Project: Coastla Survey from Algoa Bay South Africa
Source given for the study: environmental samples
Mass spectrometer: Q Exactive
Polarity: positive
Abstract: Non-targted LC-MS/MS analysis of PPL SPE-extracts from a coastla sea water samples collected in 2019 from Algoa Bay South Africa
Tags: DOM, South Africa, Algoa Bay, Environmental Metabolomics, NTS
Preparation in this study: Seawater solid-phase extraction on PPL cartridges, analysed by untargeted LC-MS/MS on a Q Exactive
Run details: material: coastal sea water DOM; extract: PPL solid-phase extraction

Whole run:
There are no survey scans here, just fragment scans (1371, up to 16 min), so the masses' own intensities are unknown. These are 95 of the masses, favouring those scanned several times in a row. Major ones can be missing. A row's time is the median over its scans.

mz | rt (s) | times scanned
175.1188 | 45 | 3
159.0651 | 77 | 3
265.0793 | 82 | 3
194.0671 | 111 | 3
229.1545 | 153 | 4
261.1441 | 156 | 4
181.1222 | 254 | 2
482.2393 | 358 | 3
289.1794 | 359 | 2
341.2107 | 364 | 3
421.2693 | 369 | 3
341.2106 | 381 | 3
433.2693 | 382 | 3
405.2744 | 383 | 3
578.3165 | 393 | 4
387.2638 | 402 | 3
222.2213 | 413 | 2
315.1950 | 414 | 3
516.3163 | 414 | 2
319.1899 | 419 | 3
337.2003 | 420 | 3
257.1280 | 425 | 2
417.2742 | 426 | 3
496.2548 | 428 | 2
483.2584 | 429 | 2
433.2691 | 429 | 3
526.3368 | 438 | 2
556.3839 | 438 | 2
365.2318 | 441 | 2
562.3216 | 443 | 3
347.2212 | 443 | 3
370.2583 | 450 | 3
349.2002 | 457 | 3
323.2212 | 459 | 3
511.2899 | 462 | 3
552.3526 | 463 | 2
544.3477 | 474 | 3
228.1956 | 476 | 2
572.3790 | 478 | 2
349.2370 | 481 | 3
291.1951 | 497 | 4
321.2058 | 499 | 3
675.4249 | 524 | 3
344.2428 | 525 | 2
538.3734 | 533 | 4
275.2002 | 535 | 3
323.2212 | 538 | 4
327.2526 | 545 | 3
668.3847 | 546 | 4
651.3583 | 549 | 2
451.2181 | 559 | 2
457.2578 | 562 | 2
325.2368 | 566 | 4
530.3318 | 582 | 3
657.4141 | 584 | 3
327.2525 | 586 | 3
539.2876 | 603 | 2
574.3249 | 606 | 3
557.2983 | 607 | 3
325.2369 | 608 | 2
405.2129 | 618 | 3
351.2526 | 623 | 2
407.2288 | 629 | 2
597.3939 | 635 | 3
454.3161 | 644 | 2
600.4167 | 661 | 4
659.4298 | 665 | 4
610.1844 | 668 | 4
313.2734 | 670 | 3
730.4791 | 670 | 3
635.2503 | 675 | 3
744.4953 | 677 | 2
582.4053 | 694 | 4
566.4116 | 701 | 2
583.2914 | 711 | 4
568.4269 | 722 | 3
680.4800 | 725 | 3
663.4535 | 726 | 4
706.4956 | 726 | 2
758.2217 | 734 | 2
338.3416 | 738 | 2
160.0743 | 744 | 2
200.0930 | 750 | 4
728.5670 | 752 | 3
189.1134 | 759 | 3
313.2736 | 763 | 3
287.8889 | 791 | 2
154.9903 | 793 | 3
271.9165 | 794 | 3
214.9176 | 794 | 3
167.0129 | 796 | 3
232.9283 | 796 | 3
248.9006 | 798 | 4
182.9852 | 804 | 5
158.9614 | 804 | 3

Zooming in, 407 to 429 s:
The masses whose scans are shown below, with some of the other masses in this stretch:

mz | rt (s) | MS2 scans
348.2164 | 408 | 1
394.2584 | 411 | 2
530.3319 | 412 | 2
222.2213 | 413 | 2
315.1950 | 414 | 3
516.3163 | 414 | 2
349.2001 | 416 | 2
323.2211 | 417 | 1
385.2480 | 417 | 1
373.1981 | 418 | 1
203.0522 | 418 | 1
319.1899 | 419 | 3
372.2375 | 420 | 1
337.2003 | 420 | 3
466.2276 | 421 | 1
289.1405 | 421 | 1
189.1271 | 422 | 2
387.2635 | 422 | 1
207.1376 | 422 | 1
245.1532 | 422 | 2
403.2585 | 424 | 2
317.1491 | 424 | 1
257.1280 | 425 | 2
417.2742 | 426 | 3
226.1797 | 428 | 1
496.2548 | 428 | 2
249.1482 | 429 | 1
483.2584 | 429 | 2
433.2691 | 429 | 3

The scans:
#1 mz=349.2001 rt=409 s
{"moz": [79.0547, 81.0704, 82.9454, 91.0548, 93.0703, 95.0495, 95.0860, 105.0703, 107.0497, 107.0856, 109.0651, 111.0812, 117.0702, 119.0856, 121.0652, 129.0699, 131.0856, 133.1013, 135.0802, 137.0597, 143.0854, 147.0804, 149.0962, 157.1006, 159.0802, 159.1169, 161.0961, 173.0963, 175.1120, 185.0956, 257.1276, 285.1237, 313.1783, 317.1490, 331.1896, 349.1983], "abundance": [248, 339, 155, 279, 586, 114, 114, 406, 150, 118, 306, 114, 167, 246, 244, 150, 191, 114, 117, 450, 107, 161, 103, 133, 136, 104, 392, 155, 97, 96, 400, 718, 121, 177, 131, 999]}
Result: Mass differences fit H2O to 331.1896. Low-mass fragments fit 159.1169 C12H15+, 159.0802 C11H11O+, 149.0962 C10H13O+, 143.0854 C11H11+, 135.0802 C9H11O+, 131.0856 C10H11+, 129.0699 C10H9+, 121.0652 C8H9O+, 119.0856 C9H11+, 117.0702 C9H9+, 109.0651 C7H9O+, 107.0856 C8H11+, 107.0497 C7H7O+, 105.0703 C8H9+, 95.0860 C7H11+, 95.0495 C6H7O+, 93.0703 C7H9+, 91.0548 C7H7+, 81.0704 C6H9+, 79.0547 C6H7+. Commonly read as 91.0548 (benzyl or tropylium), though other structures fit.

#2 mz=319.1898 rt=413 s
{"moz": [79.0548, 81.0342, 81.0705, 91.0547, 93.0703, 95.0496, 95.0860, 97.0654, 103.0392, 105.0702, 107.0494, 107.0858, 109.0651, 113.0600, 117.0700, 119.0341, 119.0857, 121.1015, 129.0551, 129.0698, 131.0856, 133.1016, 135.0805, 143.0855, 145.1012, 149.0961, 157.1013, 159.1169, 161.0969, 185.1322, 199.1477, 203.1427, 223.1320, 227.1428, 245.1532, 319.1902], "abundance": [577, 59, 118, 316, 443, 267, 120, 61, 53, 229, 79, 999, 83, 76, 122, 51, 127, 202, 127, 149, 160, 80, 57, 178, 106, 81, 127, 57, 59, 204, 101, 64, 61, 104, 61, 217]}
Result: The ion is C19H27O4+.
Peak assignments:
- 79.0548 C6H7+
- 81.0342 C5H5O+
- 81.0705 C6H9+
- 91.0547 C7H7+
- 93.0703 C7H9+
- 95.0496 C6H7O+
- 95.0860 C7H11+
- 97.0654 C6H9O+
- 103.0392 C4H7O3+
- 105.0702 C8H9+
- 107.0494 C7H7O+
- 107.0858 C8H11+
- 109.0651 C7H9O+
- 113.0600 C6H9O2+
- 117.0700 C9H9+
- 119.0341 C4H7O4+
- 119.0857 C9H11+
- 129.0551 C6H9O3+
- 129.0698 C10H9+
- 131.0856 C10H11+
- 135.0805 C9H11O+
- 143.0855 C11H11+
- 145.1012 C11H13+
- 149.0961 C10H13O+
- 157.1013 C12H13+
- 159.1169 C12H15+
- 161.0969 C11H13O+
- 185.1322 C14H17+
- 199.1477 C15H19+
- 203.1427 C14H19O+
- 227.1428 C16H19O+ (loss of C3H8O3)
- 245.1532 C16H21O2+ (loss of C3H6O2)
- 319.1902 precursor

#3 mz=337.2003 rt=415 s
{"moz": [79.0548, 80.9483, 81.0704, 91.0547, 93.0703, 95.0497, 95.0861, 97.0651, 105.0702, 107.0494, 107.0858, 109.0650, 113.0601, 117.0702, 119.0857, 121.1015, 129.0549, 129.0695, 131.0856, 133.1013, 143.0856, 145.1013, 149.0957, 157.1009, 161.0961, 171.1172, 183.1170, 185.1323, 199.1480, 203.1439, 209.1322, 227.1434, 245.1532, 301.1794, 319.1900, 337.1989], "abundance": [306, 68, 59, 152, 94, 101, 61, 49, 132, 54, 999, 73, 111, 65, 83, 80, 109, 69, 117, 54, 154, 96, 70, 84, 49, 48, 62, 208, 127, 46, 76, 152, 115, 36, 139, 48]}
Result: The ion is C19H29O5+.
Peak assignments:
- 79.0548 C6H7+
- 81.0704 C6H9+
- 91.0547 C7H7+
- 93.0703 C7H9+
- 95.0497 C6H7O+
- 95.0861 C7H11+
- 97.0651 C6H9O+
- 105.0702 C8H9+
- 107.0494 C7H7O+
- 107.0858 C8H11+
- 109.0650 C7H9O+
- 113.0601 C6H9O2+
- 117.0702 C9H9+
- 119.0857 C9H11+
- 129.0549 C6H9O3+
- 129.0695 C10H9+
- 131.0856 C10H11+
- 143.0856 C11H11+
- 145.1013 C11H13+
- 149.0957 C10H13O+
- 157.1009 C12H13+
- 161.0961 C11H13O+
- 171.1172 C13H15+
- 183.1170 C14H15+
- 185.1323 C14H17+
- 199.1480 C15H19+
- 203.1439 C14H19O+
- 209.1322 C16H17+
- 227.1434 C16H19O+
- 245.1532 C16H21O2+ (loss of C3H8O3)
- 319.1900 C19H27O4+ (loss of H2O)
- 337.1989 precursor

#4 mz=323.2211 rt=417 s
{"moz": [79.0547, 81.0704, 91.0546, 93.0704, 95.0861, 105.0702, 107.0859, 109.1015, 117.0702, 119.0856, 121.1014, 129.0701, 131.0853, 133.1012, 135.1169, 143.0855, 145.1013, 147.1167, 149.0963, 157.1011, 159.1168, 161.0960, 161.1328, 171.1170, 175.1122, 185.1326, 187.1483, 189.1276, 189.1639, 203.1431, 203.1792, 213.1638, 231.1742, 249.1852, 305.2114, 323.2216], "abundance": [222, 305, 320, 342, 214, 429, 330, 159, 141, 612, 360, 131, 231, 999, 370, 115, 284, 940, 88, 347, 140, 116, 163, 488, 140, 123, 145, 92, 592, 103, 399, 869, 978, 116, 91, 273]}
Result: The ion is C19H31O4+.
Peak assignments:
- 79.0547 C6H7+
- 81.0704 C6H9+
- 91.0546 C7H7+
- 93.0704 C7H9+
- 95.0861 C7H11+
- 105.0702 C8H9+
- 107.0859 C8H11+
- 109.1015 C8H13+
- 117.0702 C9H9+
- 119.0856 C9H11+
- 129.0701 C10H9+
- 131.0853 C10H11+
- 135.1169 C10H15+
- 143.0855 C11H11+
- 145.1013 C11H13+
- 147.1167 C11H15+
- 149.0963 C10H13O+
- 157.1011 C12H13+
- 159.1168 C12H15+
- 161.0960 C11H13O+
- 161.1328 C12H17+
- 171.1170 C13H15+
- 175.1122 C12H15O+
- 187.1483 C14H19+
- 189.1276 C13H17O+
- 189.1639 C14H21+
- 203.1431 C14H19O+
- 203.1792 C15H23+
- 213.1638 C16H21+
- 231.1742 C16H23O+ (loss of C3H8O3)
- 249.1852 C16H25O2+ (loss of C3H6O2)
- 305.2114 C19H29O3+ (loss of H2O)
- 323.2216 precursor

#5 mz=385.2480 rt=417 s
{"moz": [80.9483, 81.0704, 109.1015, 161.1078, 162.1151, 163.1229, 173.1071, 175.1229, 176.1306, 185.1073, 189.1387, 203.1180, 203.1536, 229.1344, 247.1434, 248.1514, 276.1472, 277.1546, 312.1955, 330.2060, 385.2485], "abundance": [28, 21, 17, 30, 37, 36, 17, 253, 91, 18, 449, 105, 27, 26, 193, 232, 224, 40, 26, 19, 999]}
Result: Best ion formula, uncertain: C23H33N2O3+.
Chance of each structure for C23H32N2O3 [M+H]+:
- COCOc1c(C)c(C)c2c(c1C)CCC(C)(CNc1cc(C)cc(C)n1)O2 (0.19)
- not listed (0.81)
Peak assignments:
- 81.0704 C6H9+
- 161.1078 C10H13N2+
- 163.1229 C10H15N2+
- 175.1229 C11H15N2+
- 176.1306 C11H16N2+•
- 189.1387 C12H17N2+
- 203.1180 C12H15N2O+
- 203.1536 C13H19N2+
- 229.1344 C14H17N2O+
- 248.1514 C14H20N2O2+•
- 276.1472 C15H20N2O3+•
- 277.1546 C15H21N2O3+
- 312.1955 C20H26NO2+ (loss of C3H7NO)
- 330.2060 C20H28NO3+ (loss of C3H5N)
- 385.2485 precursor

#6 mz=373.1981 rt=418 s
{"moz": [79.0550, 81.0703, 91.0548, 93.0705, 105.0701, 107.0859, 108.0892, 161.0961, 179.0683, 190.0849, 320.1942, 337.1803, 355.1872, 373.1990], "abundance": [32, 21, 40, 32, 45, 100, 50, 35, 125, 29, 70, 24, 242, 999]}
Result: The ion is C20H30NaO5+.
Peak assignments:
- 79.0550 C6H7+
- 81.0703 C6H9+
- 91.0548 C7H7+
- 93.0705 C7H9+
- 105.0701 C8H9+
- 107.0859 C8H11+
- 161.0961 C11H13O+
- 179.0683 C8H12NaO3+
- 373.1990 precursor

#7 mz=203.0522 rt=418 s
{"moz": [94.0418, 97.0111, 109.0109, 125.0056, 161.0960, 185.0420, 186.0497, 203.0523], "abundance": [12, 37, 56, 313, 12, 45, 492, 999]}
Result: C12H10OS, seen as [M+H]+. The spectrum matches Diphenylsulfoxide, O=S(c1ccccc1)c1ccccc1 (MSI level 2).
Peak assignments:
- 97.0111 C5H5S+
- 109.0109 C6H5S+ (loss of C6H6O)
- 125.0056 C6H5OS+ (*S(=O)c1ccccc1)
- 185.0420 C12H9S+ (loss of H2O)
- 186.0497 C12H10S+•
- 203.0523 precursor

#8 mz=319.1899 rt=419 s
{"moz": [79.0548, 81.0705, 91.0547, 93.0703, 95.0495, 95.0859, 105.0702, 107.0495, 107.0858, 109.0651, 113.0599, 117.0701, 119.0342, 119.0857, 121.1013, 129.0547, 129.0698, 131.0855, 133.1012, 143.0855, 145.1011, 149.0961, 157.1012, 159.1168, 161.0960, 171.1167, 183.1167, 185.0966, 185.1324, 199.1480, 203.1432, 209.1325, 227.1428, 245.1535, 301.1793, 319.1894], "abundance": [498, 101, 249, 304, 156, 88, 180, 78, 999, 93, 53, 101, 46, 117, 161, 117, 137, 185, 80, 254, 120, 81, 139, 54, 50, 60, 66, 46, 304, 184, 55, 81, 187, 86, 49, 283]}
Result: The ion is C19H27O4+.
Peak assignments:
- 79.0548 C6H7+
- 81.0705 C6H9+
- 91.0547 C7H7+
- 93.0703 C7H9+
- 95.0495 C6H7O+
- 95.0859 C7H11+
- 105.0702 C8H9+
- 107.0495 C7H7O+
- 107.0858 C8H11+
- 109.0651 C7H9O+
- 113.0599 C6H9O2+
- 117.0701 C9H9+
- 119.0342 C4H7O4+
- 119.0857 C9H11+
- 129.0547 C6H9O3+
- 129.0698 C10H9+
- 131.0855 C10H11+
- 143.0855 C11H11+
- 145.1011 C11H13+
- 149.0961 C10H13O+
- 157.1012 C12H13+
- 159.1168 C12H15+
- 161.0960 C11H13O+
- 171.1167 C13H15+
- 183.1167 C14H15+
- 185.0966 C13H13O+
- 185.1324 C14H17+
- 199.1480 C15H19+
- 203.1432 C14H19O+
- 209.1325 C16H17+
- 227.1428 C16H19O+ (loss of C3H8O3)
- 245.1535 C16H21O2+ (loss of C3H6O2)
- 319.1894 precursor

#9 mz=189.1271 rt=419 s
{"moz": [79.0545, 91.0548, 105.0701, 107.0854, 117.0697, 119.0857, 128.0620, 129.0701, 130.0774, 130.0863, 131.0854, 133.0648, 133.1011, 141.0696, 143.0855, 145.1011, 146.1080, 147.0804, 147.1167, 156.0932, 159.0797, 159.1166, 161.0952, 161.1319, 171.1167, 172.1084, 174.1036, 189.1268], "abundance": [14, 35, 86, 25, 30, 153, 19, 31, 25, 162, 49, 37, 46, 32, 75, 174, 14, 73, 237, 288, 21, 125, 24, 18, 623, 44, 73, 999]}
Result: The ion is C13H17O+.
Peak assignments:
- 91.0548 C7H7+ (loss of C6H10O)
- 105.0701 C8H9+ (loss of C5H8O)
- 117.0697 C9H9+ (loss of C4H8O)
- 119.0857 C9H11+ (loss of C4H6O)
- 129.0701 C10H9+ (loss of C3H8O)
- 131.0854 C10H11+ (loss of C3H6O)
- 133.0648 C9H9O+ (loss of C4H8)
- 141.0696 C11H9+
- 143.0855 C11H11+ (loss of C2H6O)
- 145.1011 C11H13+ (loss of C2H4O)
- 147.0804 C10H11O+ (loss of C3H6)
- 147.1167 C11H15+ (loss of C2H2O)
- 156.0932 C12H12+•
- 159.1166 C12H15+ (loss of CH2O)
- 171.1167 C13H15+ (loss of H2O)
- 174.1036 C12H14O+•
- 189.1268 precursor

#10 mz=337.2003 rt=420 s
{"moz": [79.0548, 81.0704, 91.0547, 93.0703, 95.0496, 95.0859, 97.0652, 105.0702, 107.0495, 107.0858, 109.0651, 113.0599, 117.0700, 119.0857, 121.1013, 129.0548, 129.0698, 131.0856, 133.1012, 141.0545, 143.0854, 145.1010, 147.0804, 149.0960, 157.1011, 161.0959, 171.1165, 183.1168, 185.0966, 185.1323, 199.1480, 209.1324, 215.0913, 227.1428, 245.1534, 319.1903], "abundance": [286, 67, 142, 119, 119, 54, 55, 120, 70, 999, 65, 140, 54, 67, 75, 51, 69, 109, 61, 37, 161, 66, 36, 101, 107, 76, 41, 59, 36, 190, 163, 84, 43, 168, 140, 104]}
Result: The ion is C19H29O5+.
Peak assignments:
- 79.0548 C6H7+
- 81.0704 C6H9+
- 91.0547 C7H7+
- 93.0703 C7H9+
- 95.0496 C6H7O+
- 95.0859 C7H11+
- 97.0652 C6H9O+
- 105.0702 C8H9+
- 107.0495 C7H7O+
- 107.0858 C8H11+
- 109.0651 C7H9O+
- 113.0599 C6H9O2+
- 117.0700 C9H9+
- 119.0857 C9H11+
- 129.0548 C6H9O3+
- 129.0698 C10H9+
- 131.0856 C10H11+
- 143.0854 C11H11+
- 145.1010 C11H13+
- 149.0960 C10H13O+
- 157.1011 C12H13+
- 161.0959 C11H13O+
- 171.1165 C13H15+
- 183.1168 C14H15+
- 185.1323 C14H17+
- 199.1480 C15H19+
- 209.1324 C16H17+
- 215.0913 C10H15O5+
- 227.1428 C16H19O+
- 245.1534 C16H21O2+ (loss of C3H8O3)
- 319.1903 C19H27O4+ (loss of H2O)

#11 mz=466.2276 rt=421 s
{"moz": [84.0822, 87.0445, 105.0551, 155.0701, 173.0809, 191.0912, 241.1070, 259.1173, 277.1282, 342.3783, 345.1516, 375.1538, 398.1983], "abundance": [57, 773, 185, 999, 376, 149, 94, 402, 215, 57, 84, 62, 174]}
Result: The ion is C20H36NO11+.
Peak assignments:
- 87.0445 C4H7O2+
- 105.0551 C4H9O3+
- 155.0701 C8H11O3+
- 173.0809 C8H13O4+
- 191.0912 C8H15O5+
- 241.1070 C12H17O5+
- 259.1173 C12H19O6+
- 277.1282 C12H21O7+

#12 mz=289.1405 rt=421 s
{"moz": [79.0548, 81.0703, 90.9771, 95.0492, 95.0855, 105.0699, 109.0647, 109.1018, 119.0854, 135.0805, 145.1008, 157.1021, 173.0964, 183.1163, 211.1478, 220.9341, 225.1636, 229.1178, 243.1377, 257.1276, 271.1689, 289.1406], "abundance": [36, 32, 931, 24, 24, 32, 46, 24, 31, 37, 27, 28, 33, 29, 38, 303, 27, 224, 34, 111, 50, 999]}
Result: The ion is C15H22NaO4+. This ion alone may not settle the call. Much of the strong signal is not assigned to this ion.

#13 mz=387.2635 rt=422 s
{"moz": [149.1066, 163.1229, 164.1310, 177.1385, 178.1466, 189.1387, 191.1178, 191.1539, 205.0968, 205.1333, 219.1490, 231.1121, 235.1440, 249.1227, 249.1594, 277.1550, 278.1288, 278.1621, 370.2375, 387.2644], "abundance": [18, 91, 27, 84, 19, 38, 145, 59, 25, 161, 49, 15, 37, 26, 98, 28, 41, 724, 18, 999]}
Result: Formula only (level 4): C23H34N2O3, [M+H]+.
Peak assignments:
- 163.1229 C10H15N2+
- 177.1385 C11H17N2+
- 189.1387 C12H17N2+
- 191.1178 C11H15N2O+
- 191.1539 C12H19N2+
- 205.1333 C12H17N2O+
- 219.1490 C13H19N2O+
- 235.1440 C13H19N2O2+
- 249.1594 C14H21N2O2+
- 278.1621 C15H22N2O3+•
- 387.2644 precursor

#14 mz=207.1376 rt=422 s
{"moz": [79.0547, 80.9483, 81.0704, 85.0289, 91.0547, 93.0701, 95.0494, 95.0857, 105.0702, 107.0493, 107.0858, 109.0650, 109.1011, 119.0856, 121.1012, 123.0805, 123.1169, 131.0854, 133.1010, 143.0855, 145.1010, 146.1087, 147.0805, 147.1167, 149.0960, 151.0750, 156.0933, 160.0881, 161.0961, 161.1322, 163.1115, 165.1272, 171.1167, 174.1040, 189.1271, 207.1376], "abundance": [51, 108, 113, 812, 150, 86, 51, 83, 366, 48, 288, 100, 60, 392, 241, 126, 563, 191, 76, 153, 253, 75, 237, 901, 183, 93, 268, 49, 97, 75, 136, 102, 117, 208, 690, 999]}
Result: The ion is C13H19O2+.
Peak assignments:
- 79.0547 C6H7+
- 81.0704 C6H9+
- 85.0289 C4H5O2+
- 91.0547 C7H7+
- 93.0701 C7H9+
- 95.0494 C6H7O+
- 95.0857 C7H11+
- 105.0702 C8H9+
- 107.0493 C7H7O+
- 107.0858 C8H11+
- 109.0650 C7H9O+ (loss of C6H10O)
- 109.1011 C8H13+ (loss of C5H6O2)
- 119.0856 C9H11+ (loss of C4H8O2)
- 123.0805 C8H11O+ (loss of C5H8O)
- 123.1169 C9H15+ (loss of C4H4O2)
- 131.0854 C10H11+ (loss of C3H8O2)
- 143.0855 C11H11+
- 145.1010 C11H13+ (loss of C2H6O2)
- 147.0805 C10H11O+ (loss of C3H8O)
- 147.1167 C11H15+ (loss of C2H4O2)
- 149.0960 C10H13O+ (loss of C3H6O)
- 151.0750 C9H11O2+ (loss of C4H8)
- 156.0933 C12H12+•
- 161.0961 C11H13O+ (loss of C2H6O)
- 161.1322 C12H17+ (loss of CH2O2)
- 163.1115 C11H15O+ (loss of C2H4O)
- 165.1272 C11H17O+ (loss of C2H2O)
- 171.1167 C13H15+ (loss of 2 H2O)
- 174.1040 C12H14O+•
- 189.1271 C13H17O+ (loss of H2O)
- 207.1376 precursor

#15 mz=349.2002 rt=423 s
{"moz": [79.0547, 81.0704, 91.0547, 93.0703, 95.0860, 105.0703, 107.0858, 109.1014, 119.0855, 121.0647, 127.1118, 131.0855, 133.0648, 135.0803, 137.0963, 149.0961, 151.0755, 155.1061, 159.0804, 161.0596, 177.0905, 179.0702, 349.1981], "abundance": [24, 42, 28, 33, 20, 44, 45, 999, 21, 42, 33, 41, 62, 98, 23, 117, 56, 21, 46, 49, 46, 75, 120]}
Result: The ion is C20H29O5+.
Peak assignments:
- 81.0704 C6H9+
- 105.0703 C8H9+
- 107.0858 C8H11+
- 109.1014 C8H13+
- 121.0647 C8H9O+
- 131.0855 C10H11+
- 133.0648 C9H9O+
- 135.0803 C9H11O+
- 149.0961 C10H13O+
- 151.0755 C9H11O2+
- 159.0804 C11H11O+
- 161.0596 C10H9O2+
- 177.0905 C11H13O2+
- 179.0702 C10H11O3+
- 349.1981 precursor

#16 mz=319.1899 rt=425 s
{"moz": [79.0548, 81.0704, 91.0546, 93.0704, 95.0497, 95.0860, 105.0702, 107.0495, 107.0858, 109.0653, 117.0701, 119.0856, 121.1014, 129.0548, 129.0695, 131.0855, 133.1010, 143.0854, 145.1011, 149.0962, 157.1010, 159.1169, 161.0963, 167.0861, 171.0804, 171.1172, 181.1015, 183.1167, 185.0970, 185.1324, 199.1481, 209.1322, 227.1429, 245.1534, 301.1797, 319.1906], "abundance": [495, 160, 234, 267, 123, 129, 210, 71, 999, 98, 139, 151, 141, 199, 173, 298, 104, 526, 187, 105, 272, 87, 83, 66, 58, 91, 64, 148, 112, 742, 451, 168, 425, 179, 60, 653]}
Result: Level 3: related to the [M+H-H2O]+ ion of 12,15-dihydroxy-7-methyl-8-oxabicyclo[11.3.0]hexadeca-2,10-dien-9-one, CC1CCCC=CC2CC(O)CC2C(O)C=CC(=O)O1, with +C3H4O (+56.0262 Da). That gives C19H27O4+. The scaffold is a hypothesis.
Peak assignments:
- 79.0548 C6H7+
- 81.0704 C6H9+
- 91.0546 C7H7+
- 93.0704 C7H9+
- 95.0497 C6H7O+
- 95.0860 C7H11+
- 105.0702 C8H9+
- 107.0495 C7H7O+
- 107.0858 C8H11+
- 117.0701 C9H9+
- 119.0856 C9H11+
- 129.0695 C10H9+
- 131.0855 C10H11+
- 143.0854 C11H11+
- 145.1011 C11H13+
- 149.0962 C10H13O+
- 157.1010 C12H13+
- 159.1169 C12H15+
- 161.0963 C11H13O+
- 171.1172 C13H15+
- 185.0970 C13H13O+
- 185.1324 C14H17+
- 199.1481 C15H19+
- 227.1429 C16H19O+ (loss of C3H8O3)
- 245.1534 C16H21O2+ (loss of C3H6O2)
- 301.1797 C19H25O3+ (loss of H2O)
- 319.1906 precursor

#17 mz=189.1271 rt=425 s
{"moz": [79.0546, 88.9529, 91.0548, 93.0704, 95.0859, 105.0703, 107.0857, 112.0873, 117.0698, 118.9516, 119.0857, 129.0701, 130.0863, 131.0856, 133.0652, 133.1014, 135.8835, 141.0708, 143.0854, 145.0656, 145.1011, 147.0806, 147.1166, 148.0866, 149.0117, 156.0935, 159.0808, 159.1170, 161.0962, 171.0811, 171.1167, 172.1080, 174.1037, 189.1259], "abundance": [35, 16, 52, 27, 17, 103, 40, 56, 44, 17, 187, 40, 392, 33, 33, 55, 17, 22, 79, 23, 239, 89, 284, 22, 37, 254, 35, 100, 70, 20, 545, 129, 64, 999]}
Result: Mass differences fit H2O to 171.1167, CH2O to 159.1170, C2H2O to 147.1166, C3H6 to 147.0806. Low-mass fragments fit 171.1167 C13H15+, 159.1170 C12H15+, 147.1166 C11H15+, 145.1011 C11H13+, 143.0854 C11H11+, 131.0856 C10H11+, 129.0701 C10H9+, 119.0857 C9H11+, 117.0698 C9H9+, 107.0857 C8H11+, 105.0703 C8H9+, 91.0548 C7H7+, 79.0546 C6H7+.

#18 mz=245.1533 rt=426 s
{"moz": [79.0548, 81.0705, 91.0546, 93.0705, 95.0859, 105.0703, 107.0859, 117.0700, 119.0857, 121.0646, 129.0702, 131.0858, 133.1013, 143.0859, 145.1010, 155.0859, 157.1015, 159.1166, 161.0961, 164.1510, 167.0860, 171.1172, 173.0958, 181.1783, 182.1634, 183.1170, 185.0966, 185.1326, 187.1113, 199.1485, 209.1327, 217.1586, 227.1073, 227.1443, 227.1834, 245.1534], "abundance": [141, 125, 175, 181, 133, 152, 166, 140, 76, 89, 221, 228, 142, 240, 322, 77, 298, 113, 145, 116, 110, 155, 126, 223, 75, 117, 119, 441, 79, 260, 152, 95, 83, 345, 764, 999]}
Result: The ion is C16H21O2+.
Peak assignments:
- 79.0548 C6H7+
- 81.0705 C6H9+
- 91.0546 C7H7+
- 93.0705 C7H9+
- 95.0859 C7H11+
- 105.0703 C8H9+
- 107.0859 C8H11+
- 117.0700 C9H9+
- 119.0857 C9H11+
- 121.0646 C8H9O+
- 129.0702 C10H9+
- 131.0858 C10H11+
- 143.0859 C11H11+
- 145.1010 C11H13+
- 155.0859 C12H11+ (loss of C4H10O2)
- 157.1015 C12H13+ (loss of C4H8O2)
- 159.1166 C12H15+ (loss of C4H6O2)
- 161.0961 C11H13O+ (loss of C5H8O)
- 167.0860 C13H11+
- 171.1172 C13H15+ (loss of C3H6O2)
- 173.0958 C12H13O+ (loss of C4H8O)
- 183.1170 C14H15+ (loss of C2H6O2)
- 185.0966 C13H13O+ (loss of C3H8O)
- 185.1326 C14H17+ (loss of C2H4O2)
- 187.1113 C13H15O+ (loss of C3H6O)
- 199.1485 C15H19+ (loss of CH2O2)
- 209.1327 C16H17+ (loss of 2 H2O)
- 217.1586 C15H21O+ (loss of CO)
- 227.1443 C16H19O+ (loss of H2O)
- 245.1534 precursor

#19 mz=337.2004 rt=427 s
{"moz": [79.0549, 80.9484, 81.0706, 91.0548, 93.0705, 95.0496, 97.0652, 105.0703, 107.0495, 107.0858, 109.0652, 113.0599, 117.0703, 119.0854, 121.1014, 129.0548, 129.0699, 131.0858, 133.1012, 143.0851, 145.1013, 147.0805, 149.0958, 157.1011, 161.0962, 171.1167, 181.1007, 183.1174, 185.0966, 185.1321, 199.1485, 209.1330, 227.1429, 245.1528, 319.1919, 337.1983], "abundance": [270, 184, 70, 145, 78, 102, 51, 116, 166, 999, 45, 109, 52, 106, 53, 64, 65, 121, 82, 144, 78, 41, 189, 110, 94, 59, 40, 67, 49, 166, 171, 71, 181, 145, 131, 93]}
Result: The ion is C19H29O5+.
Peak assignments:
- 79.0549 C6H7+
- 81.0706 C6H9+
- 91.0548 C7H7+
- 93.0705 C7H9+
- 95.0496 C6H7O+
- 97.0652 C6H9O+
- 105.0703 C8H9+
- 107.0495 C7H7O+
- 107.0858 C8H11+
- 109.0652 C7H9O+
- 113.0599 C6H9O2+
- 117.0703 C9H9+
- 119.0854 C9H11+
- 129.0548 C6H9O3+
- 129.0699 C10H9+
- 131.0858 C10H11+
- 143.0851 C11H11+
- 145.1013 C11H13+
- 147.0805 C10H11O+
- 149.0958 C10H13O+
- 157.1011 C12H13+
- 161.0962 C11H13O+
- 171.1167 C13H15+
- 183.1174 C14H15+
- 185.0966 C13H13O+
- 185.1321 C14H17+
- 199.1485 C15H19+
- 209.1330 C16H17+
- 227.1429 C16H19O+
- 337.1983 precursor

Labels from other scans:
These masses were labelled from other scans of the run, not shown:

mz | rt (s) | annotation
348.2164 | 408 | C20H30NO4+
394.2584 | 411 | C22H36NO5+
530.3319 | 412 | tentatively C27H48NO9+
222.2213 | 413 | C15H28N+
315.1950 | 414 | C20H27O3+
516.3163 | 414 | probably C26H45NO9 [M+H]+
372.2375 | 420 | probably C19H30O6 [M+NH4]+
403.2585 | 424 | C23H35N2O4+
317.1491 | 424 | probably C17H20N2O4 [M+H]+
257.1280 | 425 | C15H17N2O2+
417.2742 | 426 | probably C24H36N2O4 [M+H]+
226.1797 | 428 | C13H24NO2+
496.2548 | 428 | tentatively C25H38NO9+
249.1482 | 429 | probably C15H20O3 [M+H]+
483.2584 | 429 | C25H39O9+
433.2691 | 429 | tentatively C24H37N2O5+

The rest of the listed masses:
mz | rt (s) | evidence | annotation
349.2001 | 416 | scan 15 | C20H29O5+
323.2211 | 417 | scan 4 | C19H31O4+
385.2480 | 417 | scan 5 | tentatively C23H33N2O3+
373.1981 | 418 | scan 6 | C20H30NaO5+
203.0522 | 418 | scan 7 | putatively Diphenylsulfoxide, C12H10OS [M+H]+, usually a lab contaminant
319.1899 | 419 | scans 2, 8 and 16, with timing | probably [M+H-2H2O]+ of the molecule that gives 372.2375 (C19H30O6)
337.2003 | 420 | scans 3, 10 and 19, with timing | probably [M+H-H2O]+ of the molecule that gives 372.2375 (C19H30O6)
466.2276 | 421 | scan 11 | C20H36NO11+
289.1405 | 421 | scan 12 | probably C15H22NaO4+ (the spectrum may be mixed)
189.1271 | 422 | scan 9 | C13H17O+
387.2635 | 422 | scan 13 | probably C23H34N2O3 [M+H]+
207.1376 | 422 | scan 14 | C13H19O2+
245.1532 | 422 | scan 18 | C16H21O2+

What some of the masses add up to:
- At 420 s, 3 masses probably come from one molecule, C19H30O6: 372.2375 [M+NH4]+, 337.2003 [M+H-H2O]+ and 319.1899 [M+H-2H2O]+.